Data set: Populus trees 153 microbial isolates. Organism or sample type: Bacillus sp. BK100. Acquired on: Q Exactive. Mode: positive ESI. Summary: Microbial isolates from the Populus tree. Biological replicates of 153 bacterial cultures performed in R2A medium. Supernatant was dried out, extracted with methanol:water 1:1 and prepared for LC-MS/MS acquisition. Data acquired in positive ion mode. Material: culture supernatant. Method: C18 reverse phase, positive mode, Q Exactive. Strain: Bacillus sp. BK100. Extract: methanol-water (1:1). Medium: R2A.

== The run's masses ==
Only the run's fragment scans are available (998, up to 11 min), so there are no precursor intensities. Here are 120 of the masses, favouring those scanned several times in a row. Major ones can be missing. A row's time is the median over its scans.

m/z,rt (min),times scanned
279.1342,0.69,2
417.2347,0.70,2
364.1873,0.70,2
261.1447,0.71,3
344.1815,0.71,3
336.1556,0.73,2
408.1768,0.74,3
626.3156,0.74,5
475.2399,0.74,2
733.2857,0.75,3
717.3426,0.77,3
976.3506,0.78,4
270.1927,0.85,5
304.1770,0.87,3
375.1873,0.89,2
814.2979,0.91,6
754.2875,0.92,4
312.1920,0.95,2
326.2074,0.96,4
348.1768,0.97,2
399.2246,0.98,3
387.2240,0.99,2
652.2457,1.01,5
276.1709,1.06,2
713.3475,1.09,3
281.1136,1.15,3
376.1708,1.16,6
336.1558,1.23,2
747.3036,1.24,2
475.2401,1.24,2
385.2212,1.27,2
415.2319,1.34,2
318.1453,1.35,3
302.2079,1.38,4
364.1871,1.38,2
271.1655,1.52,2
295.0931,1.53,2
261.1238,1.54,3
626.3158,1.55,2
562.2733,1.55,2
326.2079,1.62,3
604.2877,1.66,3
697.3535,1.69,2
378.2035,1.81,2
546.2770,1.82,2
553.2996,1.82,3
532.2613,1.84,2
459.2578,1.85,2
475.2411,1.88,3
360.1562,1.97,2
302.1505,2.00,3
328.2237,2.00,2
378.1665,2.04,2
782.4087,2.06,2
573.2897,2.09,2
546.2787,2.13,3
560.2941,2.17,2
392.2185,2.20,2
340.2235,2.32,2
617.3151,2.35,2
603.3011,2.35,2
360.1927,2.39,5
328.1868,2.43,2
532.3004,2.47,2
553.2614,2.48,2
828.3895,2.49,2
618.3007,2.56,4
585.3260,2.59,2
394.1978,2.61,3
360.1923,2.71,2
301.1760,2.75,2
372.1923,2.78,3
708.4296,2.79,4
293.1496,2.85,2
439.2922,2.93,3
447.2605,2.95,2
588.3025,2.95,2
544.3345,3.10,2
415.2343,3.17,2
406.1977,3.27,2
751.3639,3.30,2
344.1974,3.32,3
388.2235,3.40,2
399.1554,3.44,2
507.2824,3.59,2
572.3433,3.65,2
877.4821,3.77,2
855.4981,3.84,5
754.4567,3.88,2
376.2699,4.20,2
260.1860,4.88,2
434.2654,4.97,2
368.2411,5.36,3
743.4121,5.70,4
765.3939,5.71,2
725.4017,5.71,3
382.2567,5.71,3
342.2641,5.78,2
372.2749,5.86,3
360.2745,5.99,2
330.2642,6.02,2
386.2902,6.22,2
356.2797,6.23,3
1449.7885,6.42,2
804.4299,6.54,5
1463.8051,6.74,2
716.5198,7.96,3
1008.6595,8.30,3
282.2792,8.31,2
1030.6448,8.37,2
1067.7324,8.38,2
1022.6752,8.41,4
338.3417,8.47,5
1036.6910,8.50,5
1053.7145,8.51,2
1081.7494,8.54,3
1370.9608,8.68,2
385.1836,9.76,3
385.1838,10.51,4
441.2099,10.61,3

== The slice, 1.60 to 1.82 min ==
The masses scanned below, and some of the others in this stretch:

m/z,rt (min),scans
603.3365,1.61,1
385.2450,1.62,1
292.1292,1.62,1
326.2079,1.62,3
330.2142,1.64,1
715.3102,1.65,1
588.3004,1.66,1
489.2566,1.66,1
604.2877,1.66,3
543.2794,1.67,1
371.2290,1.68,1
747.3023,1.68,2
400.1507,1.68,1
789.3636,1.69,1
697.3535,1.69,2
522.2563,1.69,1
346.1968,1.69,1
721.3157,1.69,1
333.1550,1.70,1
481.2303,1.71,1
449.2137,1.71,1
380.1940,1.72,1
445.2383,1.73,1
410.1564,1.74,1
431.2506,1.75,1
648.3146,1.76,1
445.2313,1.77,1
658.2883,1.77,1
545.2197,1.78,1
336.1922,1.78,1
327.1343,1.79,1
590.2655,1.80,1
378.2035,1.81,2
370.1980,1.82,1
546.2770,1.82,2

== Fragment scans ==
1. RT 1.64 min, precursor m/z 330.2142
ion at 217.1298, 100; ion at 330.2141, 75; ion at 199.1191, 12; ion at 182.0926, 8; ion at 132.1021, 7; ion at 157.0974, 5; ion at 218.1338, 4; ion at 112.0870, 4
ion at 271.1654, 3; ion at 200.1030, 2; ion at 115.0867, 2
Tentative composition C14H28N5O4+. Confidence 0.77.
Peak assignments:
  132.1021 C6H14NO2+
  157.0974 C7H13N2O2+
  182.0926 C8H12N3O2+
  199.1191 C8H15N4O2+
  217.1298 C8H17N4O3+
  330.2141 C14H28N5O4+ (precursor)

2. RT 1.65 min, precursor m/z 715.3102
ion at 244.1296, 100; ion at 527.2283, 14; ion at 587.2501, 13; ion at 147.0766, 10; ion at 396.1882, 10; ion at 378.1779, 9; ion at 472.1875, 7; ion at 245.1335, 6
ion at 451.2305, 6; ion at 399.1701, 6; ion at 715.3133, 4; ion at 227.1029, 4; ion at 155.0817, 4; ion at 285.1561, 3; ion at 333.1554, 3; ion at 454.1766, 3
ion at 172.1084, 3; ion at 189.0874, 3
Tentative composition C29H47N8O11S+. A better scan would help confirm this. Confidence 0.63.
Peak assignments:
  147.0766 C5H11N2O3+
  244.1296 C10H18N3O4+
  587.2501 C24H39N6O9S+
  715.3133 C29H47N8O11S+ (precursor)

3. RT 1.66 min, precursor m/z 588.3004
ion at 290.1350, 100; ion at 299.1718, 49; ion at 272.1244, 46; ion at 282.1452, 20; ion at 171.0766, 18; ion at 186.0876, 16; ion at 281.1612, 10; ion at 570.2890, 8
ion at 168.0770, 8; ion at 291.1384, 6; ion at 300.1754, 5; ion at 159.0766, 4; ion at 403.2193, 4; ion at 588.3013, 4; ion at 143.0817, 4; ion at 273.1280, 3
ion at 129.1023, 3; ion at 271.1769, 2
Low-mass fragments fit 171.0766 C7H11N2O3+, 168.0770 C7H10N3O2+. Formula: undetermined. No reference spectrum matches.

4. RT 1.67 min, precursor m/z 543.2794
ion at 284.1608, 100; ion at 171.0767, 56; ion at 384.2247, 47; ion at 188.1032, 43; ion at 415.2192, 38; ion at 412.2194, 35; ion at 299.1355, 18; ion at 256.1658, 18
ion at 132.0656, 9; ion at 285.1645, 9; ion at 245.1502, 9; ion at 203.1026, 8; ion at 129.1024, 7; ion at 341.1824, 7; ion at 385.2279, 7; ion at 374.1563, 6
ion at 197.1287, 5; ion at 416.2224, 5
Likely formula C23H38N6O9 ([M+H]+, ion C23H39N6O9+). Confidence 0.98.
Peak assignments:
  132.0656 C5H10NO3+
  171.0767 C7H11N2O3+
  188.1032 C7H14N3O3+
  197.1287 C10H17N2O2+
  203.1026 C8H15N2O4+
  245.1502 C11H21N2O4+
  256.1658 C12H22N3O3+
  284.1608 C13H22N3O4+
  299.1355 C12H19N4O5+
  341.1824 C15H25N4O5+
  374.1563 C15H24N3O8+
  384.2247 C17H30N5O5+
  412.2194 C18H30N5O6+
  415.2192 C18H31N4O7+

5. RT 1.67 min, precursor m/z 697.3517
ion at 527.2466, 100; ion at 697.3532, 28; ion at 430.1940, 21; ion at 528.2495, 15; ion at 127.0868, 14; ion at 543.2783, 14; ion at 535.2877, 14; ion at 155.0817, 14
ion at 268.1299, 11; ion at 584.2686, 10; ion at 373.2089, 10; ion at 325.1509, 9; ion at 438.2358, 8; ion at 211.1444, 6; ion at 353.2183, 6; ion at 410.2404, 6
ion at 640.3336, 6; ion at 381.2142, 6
Likely formula C30H48N8O11 ([M+H]+, ion C30H49N8O11+). Confidence 0.76. Class: Polypeptides.
Peak assignments:
  127.0868 C6H11N2O+
  155.0817 C7H11N2O2+
  211.1444 C11H19N2O2+
  325.1509 C14H21N4O5+
  410.2404 C19H32N5O5+
  430.1940 C17H28N5O8+
  438.2358 C20H32N5O6+
  527.2466 C22H35N6O9+
  543.2783 C23H39N6O9+
  584.2686 C24H38N7O10+
  697.3532 C30H49N8O11+ (precursor)

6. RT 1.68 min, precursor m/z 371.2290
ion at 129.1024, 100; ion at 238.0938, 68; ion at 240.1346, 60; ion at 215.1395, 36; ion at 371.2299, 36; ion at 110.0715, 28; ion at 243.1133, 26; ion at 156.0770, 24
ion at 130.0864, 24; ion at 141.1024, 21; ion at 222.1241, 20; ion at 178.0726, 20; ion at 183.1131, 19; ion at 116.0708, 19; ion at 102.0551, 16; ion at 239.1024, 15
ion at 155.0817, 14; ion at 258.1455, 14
Tentative composition C17H31N4O5+. Confidence 0.73.
Peak assignments:
  102.0551 C4H8NO2+
  110.0715 C5H8N3+
  116.0708 C5H10NO2+
  130.0864 C6H12NO2+
  141.1024 C7H13N2O+
  155.0817 C7H11N2O2+
  156.0770 C6H10N3O2+
  183.1131 C9H15N2O2+
  215.1395 C10H19N2O3+
  222.1241 C11H16N3O2+
  239.1024 C11H15N2O4+
  240.1346 C11H18N3O3+
  243.1133 C14H15N2O2+
  258.1455 C11H20N3O4+
  371.2299 C17H31N4O5+ (precursor)

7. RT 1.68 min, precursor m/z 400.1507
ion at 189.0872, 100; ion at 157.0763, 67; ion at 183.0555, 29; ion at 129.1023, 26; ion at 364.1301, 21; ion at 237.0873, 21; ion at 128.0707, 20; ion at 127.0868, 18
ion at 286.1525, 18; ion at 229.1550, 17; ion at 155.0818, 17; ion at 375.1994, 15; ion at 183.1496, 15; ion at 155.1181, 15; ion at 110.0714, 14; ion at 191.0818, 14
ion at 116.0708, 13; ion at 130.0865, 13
Neutral losses: 2 H2O to 364.1301. Tentative formulas, best first: C20H22N3O6+ 0.69. If right, neutral C20H21N3O6, [M+H]+. Assuming C20H22N3O6+: assigned ions: 364.1301 C20H18N3O4+, 237.0873 C11H13N2O4+, 191.0818 C10H11N2O2+, 189.0872 C7H13N2O4+, 183.0555 C11H7N2O+, 157.0763 C10H9N2+, 155.1181 C8H15N2O+, 155.0818 C7H11N2O2+, 130.0865 C6H12NO2+, 128.0707 C6H10NO2+, 127.0868 C6H11N2O+, 116.0708 C5H10NO2+, 110.0714 C5H8N3+. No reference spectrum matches.

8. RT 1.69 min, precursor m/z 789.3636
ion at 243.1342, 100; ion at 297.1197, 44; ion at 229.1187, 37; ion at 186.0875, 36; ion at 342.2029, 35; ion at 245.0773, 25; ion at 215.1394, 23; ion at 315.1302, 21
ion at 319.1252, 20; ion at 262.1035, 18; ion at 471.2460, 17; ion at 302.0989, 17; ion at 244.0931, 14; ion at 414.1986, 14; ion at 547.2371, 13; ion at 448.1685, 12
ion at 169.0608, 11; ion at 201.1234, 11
Low-mass fragments fit 169.0608 C7H9N2O3+. Formula: undetermined. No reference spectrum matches.

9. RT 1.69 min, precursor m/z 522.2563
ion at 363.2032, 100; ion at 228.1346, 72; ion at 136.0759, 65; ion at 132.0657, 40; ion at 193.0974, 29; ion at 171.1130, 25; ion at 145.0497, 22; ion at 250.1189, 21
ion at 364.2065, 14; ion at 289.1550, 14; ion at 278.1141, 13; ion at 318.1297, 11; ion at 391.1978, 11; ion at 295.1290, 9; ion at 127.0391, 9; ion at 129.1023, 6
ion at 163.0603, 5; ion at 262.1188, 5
Likely formula C24H35N5O8 ([M+H]+, ion C24H36N5O8+). Confidence 0.97.
Peak assignments:
  127.0391 C6H7O3+
  132.0657 C5H10NO3+
  136.0759 C8H10NO+
  145.0497 C6H9O4+
  163.0603 C6H11O5+
  171.1130 C8H15N2O2+
  193.0974 C10H13N2O2+
  228.1346 C10H18N3O3+
  250.1189 C12H16N3O3+
  262.1188 C13H16N3O3+
  278.1141 C13H16N3O4+
  289.1550 C16H21N2O3+
  295.1290 C14H19N2O5+
  318.1297 C12H20N3O7+
  363.2032 C18H27N4O4+
  391.1978 C19H27N4O5+

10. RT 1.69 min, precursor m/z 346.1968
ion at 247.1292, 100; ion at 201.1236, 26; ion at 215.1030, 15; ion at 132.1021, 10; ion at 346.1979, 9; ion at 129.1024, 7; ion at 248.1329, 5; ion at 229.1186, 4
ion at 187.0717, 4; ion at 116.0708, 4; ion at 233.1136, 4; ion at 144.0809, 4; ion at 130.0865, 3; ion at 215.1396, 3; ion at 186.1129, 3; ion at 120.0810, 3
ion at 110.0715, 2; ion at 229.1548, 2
Tentatively Ile-Asp-Val, CCC(C)C(N)C(=O)NC(CC(=O)O)C(=O)NC(C(=O)O)C(C)C or a related isomer (C15H27N3O6, [M+H]+). Confidence 0.51. Class: Polypeptides.
Peak assignments:
  132.1021 C6H14NO2+
  187.0717 C7H11N2O4+
  201.1236 C9H17N2O3+
  215.1030 C9H15N2O4+
  229.1186 C10H17N2O4+
  247.1292 C10H19N2O5+
  346.1979 C15H28N3O6+ (precursor)

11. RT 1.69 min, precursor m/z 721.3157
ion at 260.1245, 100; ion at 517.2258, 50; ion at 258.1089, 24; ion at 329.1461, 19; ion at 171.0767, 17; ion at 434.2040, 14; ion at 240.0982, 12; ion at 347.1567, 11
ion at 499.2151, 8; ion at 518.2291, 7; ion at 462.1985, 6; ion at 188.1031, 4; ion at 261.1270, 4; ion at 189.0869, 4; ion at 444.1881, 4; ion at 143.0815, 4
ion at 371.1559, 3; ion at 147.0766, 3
Likely formula C31H44N8O12 ([M+H]+, ion C31H45N8O12+). Confidence 0.90. Class: Carboxylic acids and derivatives.
Peak assignments:
  171.0767 C7H11N2O3+
  188.1031 C7H14N3O3+
  240.0982 C10H14N3O4+
  258.1089 C10H16N3O5+
  260.1245 C10H18N3O5+
  329.1461 C13H21N4O6+
  499.2151 C20H31N6O9+
  517.2258 C20H33N6O10+

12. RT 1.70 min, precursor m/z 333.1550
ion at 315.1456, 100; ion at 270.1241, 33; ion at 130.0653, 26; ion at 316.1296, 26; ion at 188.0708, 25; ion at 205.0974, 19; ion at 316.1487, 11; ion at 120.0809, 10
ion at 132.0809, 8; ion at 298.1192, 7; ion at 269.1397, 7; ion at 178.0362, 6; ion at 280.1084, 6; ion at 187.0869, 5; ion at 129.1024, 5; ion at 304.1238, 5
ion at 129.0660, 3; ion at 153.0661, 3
Tentatively Glutaminyl-tryptophan, NC(=O)CCC(N)C(=O)NC(Cc1c[nH]c2ccccc12)C(=O)O or a related isomer (C16H20N4O4, [M+H]+). Confidence 0.61. Class: Carboxylic acids and derivatives.
Peak assignments:
  130.0653 C9H8N+
  132.0809 C9H10N+
  187.0869 C11H11N2O+
  188.0708 C11H10NO2+
  205.0974 C11H13N2O2+
  269.1397 C15H17N4O+
  270.1241 C15H16N3O2+
  280.1084 C16H14N3O2+
  298.1192 C16H16N3O3+
  315.1456 C16H19N4O3+
  316.1296 C16H18N3O4+

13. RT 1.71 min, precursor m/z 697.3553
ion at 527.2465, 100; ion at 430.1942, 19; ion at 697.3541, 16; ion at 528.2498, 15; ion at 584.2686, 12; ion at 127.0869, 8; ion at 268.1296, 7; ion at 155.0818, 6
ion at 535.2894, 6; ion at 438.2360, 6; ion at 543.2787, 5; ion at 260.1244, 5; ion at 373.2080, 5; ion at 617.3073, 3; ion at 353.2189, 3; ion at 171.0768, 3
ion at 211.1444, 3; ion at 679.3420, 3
Likely formula C30H48N8O11 ([M+H]+, ion C30H49N8O11+). Confidence 0.76.
Peak assignments:
  127.0869 C6H11N2O+
  155.0818 C7H11N2O2+
  260.1244 C10H18N3O5+
  268.1296 C12H18N3O4+
  430.1942 C17H28N5O8+
  438.2360 C20H32N5O6+
  527.2465 C22H35N6O9+
  543.2787 C23H39N6O9+
  584.2686 C24H38N7O10+
  697.3541 C30H49N8O11+ (precursor)

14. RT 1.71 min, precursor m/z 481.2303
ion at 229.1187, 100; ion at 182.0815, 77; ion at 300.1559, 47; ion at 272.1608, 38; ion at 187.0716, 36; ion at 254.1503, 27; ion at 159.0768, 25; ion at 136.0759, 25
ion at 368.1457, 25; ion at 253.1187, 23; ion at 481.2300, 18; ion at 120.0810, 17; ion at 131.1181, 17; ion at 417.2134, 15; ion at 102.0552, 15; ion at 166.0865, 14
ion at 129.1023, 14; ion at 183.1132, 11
Likely formula C22H32N4O8 ([M+H]+, ion C22H33N4O8+). Confidence 1.00. Class: Polypeptides.
Peak assignments:
  102.0552 C4H8NO2+
  131.1181 C6H15N2O+
  136.0759 C8H10NO+
  159.0768 C6H11N2O3+
  166.0865 C9H12NO2+
  182.0815 C9H12NO3+
  183.1132 C9H15N2O2+
  187.0716 C7H11N2O4+
  229.1187 C10H17N2O4+
  253.1187 C12H17N2O4+
  254.1503 C12H20N3O3+
  272.1608 C12H22N3O4+
  300.1559 C13H22N3O5+
  368.1457 C16H22N3O7+
  417.2134 C21H29N4O5+
  481.2300 C22H33N4O8+ (precursor)

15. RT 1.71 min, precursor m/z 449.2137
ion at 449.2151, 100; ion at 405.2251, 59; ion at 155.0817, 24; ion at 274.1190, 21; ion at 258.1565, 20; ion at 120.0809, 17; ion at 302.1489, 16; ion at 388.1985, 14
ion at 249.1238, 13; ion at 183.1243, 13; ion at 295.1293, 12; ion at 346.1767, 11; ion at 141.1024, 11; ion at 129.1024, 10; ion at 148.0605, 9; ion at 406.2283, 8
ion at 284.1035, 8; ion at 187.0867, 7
Tentative composition C20H29N6O6+. Confidence 0.64.
Peak assignments:
  141.1024 C7H13N2O+
  148.0605 C5H10NO4+
  155.0817 C7H11N2O2+
  183.1243 C8H15N4O+
  187.0867 C11H11N2O+
  249.1238 C13H17N2O3+
  258.1565 C10H20N5O3+
  274.1190 C14H16N3O3+
  284.1035 C15H14N3O3+
  295.1293 C14H19N2O5+
  302.1489 C14H18N6O2+•
  346.1767 C18H24N3O4+
  388.1985 C19H26N5O4+
  405.2251 C19H29N6O4+
  449.2151 C20H29N6O6+ (precursor)

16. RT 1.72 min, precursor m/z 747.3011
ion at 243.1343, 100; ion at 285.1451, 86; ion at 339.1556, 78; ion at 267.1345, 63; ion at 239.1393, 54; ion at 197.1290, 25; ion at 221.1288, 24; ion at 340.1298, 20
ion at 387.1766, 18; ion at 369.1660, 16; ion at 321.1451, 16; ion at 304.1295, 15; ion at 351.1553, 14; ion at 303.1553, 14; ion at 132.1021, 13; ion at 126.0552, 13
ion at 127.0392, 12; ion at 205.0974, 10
Low-mass fragments fit 132.1021 C6H14NO2+, 127.0392 C6H7O3+, 126.0552 C6H8NO2+. Formula: undetermined. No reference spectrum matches.

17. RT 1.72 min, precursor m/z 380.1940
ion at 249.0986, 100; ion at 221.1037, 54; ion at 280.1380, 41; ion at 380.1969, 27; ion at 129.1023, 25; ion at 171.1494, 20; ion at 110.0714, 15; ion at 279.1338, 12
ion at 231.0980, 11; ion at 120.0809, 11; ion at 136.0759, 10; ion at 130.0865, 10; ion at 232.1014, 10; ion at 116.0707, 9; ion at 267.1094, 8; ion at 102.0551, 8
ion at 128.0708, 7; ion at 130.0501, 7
Tentative composition C17H26N5O5+. A better scan would help confirm this. Confidence 0.64.
Peak assignments:
  102.0551 C4H8NO2+
  110.0714 C5H8N3+
  116.0707 C5H10NO2+
  128.0708 C6H10NO2+
  130.0501 C5H8NO3+
  130.0865 C6H12NO2+
  136.0759 C8H10NO+
  171.1494 C9H19N2O+
  221.1037 C10H13N4O2+
  231.0980 C9H15N2O5+
  249.0986 C11H13N4O3+
  267.1094 C11H15N4O4+
  279.1338 C14H19N2O4+
  380.1969 C17H26N5O5+ (precursor)

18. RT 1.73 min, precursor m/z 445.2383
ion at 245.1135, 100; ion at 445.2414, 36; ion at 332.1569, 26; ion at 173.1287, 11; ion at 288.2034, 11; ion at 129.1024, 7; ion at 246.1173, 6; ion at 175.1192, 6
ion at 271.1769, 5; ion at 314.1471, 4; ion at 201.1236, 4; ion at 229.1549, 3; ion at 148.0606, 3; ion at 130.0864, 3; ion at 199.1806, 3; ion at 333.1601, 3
Low-mass fragments fit 173.1287 C8H17N2O2+. Formula: undetermined. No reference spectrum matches.

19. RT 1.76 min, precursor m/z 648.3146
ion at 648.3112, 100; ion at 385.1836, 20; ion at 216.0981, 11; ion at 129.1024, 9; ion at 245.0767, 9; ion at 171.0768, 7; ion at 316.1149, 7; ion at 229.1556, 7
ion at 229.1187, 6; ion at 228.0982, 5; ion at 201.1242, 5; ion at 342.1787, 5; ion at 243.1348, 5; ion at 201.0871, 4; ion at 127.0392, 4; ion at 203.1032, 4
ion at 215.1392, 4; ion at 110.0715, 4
Low-mass fragments fit 171.0768 C7H11N2O3+, 127.0392 C6H7O3+, 110.0715 C5H8N3+. Tentative formulas, best first: C33H42N7O7+ 0.11. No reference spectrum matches.

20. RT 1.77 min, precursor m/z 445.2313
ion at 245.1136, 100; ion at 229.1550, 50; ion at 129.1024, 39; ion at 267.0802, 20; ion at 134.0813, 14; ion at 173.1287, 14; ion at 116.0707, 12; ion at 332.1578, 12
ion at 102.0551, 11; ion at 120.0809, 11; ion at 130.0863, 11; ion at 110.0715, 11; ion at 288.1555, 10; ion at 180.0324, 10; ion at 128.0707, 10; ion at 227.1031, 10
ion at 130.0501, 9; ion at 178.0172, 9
Low-mass fragments fit 173.1287 C8H17N2O2+, 134.0813 C5H12NO3+, 130.0863 C6H12NO2+, 130.0501 C5H8NO3+, 128.0707 C6H10NO2+, 116.0707 C5H10NO2+, 110.0715 C5H8N3+, 102.0551 C4H8NO2+. Formula: undetermined. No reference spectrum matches.

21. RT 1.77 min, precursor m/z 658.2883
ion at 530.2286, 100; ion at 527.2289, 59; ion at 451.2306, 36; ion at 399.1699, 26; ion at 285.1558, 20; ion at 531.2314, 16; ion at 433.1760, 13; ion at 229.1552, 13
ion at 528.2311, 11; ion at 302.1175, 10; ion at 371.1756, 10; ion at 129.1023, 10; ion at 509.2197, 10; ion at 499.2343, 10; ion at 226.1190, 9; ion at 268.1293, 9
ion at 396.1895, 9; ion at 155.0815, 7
Low-mass fragments fit 155.0815 C7H11N2O2+. Formula: undetermined. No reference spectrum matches.

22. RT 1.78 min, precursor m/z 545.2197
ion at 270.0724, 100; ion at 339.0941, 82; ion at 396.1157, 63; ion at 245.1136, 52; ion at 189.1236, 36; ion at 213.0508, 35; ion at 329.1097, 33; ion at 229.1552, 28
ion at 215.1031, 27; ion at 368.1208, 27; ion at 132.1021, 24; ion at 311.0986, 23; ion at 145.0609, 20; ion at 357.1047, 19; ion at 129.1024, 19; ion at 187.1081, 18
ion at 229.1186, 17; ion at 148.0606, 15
Likely formula C21H32N6O11 ([M+H]+, ion C21H33N6O11+). Confidence 0.81.
Peak assignments:
  132.1021 C6H14NO2+
  145.0609 C5H9N2O3+
  148.0606 C5H10NO4+
  187.1081 C8H15N2O3+
  189.1236 C8H17N2O3+
  213.0508 C8H9N2O5+
  215.1031 C9H15N2O4+
  229.1186 C10H17N2O4+
  229.1552 C11H21N2O3+
  245.1136 C10H17N2O5+
  270.0724 C10H12N3O6+
  329.1097 C12H17N4O7+
  339.0941 C13H15N4O7+
  357.1047 C13H17N4O8+
  368.1208 C14H18N5O7+
  396.1157 C15H18N5O8+

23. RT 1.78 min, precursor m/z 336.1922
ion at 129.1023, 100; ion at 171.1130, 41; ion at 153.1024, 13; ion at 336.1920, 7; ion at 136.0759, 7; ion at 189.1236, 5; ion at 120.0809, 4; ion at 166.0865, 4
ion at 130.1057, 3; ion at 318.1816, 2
Likely formula C17H25N3O4 ([M+H]+, ion C17H26N3O4+). Confidence 1.00. Class: Carboxylic acids and derivatives.
Peak assignments:
  136.0759 C8H10NO+
  153.1024 C8H13N2O+
  171.1130 C8H15N2O2+
  189.1236 C8H17N2O3+
  336.1920 C17H26N3O4+ (precursor)
Structure candidates for C17H25N3O4 [M+H]+, most likely first:
  CC(=O)NC(CCCCN)C(=O)NC(Cc1ccccc1)C(=O)O (in silico) 0.22
  not listed 0.78

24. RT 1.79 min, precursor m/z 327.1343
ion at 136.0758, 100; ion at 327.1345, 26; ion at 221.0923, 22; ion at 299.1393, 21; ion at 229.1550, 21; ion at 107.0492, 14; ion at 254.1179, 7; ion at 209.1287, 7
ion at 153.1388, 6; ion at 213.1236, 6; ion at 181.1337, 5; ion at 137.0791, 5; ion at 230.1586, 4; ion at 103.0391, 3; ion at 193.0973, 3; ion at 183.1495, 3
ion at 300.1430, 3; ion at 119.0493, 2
Tentatively O=C1NC(Cc2ccc(O)cc2)C(=O)NC1Cc1ccc(O)cc1 or a related isomer (C18H18N2O4, [M+H]+). Confidence 0.67.
Peak assignments:
  107.0492 C7H7O+
  136.0758 C8H10NO+
  221.0923 C11H13N2O3+
  254.1179 C16H16NO2+
  299.1393 C17H19N2O3+
  327.1345 C18H19N2O4+ (precursor)

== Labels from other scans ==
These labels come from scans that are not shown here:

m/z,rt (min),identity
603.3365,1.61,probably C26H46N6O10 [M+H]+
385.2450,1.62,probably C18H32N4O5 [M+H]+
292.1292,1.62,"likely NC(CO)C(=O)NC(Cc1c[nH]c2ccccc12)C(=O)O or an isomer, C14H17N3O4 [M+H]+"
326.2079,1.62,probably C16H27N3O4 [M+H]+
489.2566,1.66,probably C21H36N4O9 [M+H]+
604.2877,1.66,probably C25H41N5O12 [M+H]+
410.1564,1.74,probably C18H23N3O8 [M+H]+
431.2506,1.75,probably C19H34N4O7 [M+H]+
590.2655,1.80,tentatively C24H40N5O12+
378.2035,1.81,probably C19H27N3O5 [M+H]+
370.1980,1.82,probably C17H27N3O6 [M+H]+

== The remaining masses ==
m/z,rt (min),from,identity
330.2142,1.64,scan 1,tentatively C14H28N5O4+
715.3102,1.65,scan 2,tentatively C29H47N8O11S+
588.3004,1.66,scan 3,not assigned
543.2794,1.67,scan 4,probably C23H38N6O9 [M+H]+
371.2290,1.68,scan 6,tentatively C17H31N4O5+
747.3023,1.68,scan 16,not assigned
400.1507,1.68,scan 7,not assigned
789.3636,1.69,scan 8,not assigned
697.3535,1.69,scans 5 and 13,probably C30H48N8O11 [M+H]+
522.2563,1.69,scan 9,probably C24H35N5O8 [M+H]+
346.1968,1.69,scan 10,"tentatively Ile-Asp-Val or an isomer, C15H27N3O6 [M+H]+"
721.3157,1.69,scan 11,probably C31H44N8O12 [M+H]+
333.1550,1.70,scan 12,"tentatively Glutaminyl-tryptophan or an isomer, C16H20N4O4 [M+H]+"
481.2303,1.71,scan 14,probably C22H32N4O8 [M+H]+
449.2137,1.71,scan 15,tentatively C20H29N6O6+
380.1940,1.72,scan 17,tentatively C17H26N5O5+
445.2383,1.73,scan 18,not assigned
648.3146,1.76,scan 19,not assigned
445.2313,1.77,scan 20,not assigned
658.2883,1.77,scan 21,not assigned
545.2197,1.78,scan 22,probably C21H32N6O11 [M+H]+
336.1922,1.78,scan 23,probably C17H25N3O4 [M+H]+
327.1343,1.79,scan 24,"tentatively O=C1NC(Cc2ccc(O)cc2)C(=O)NC1Cc1ccc(O)cc1 or an isomer, C18H18N2O4 [M+H]+"
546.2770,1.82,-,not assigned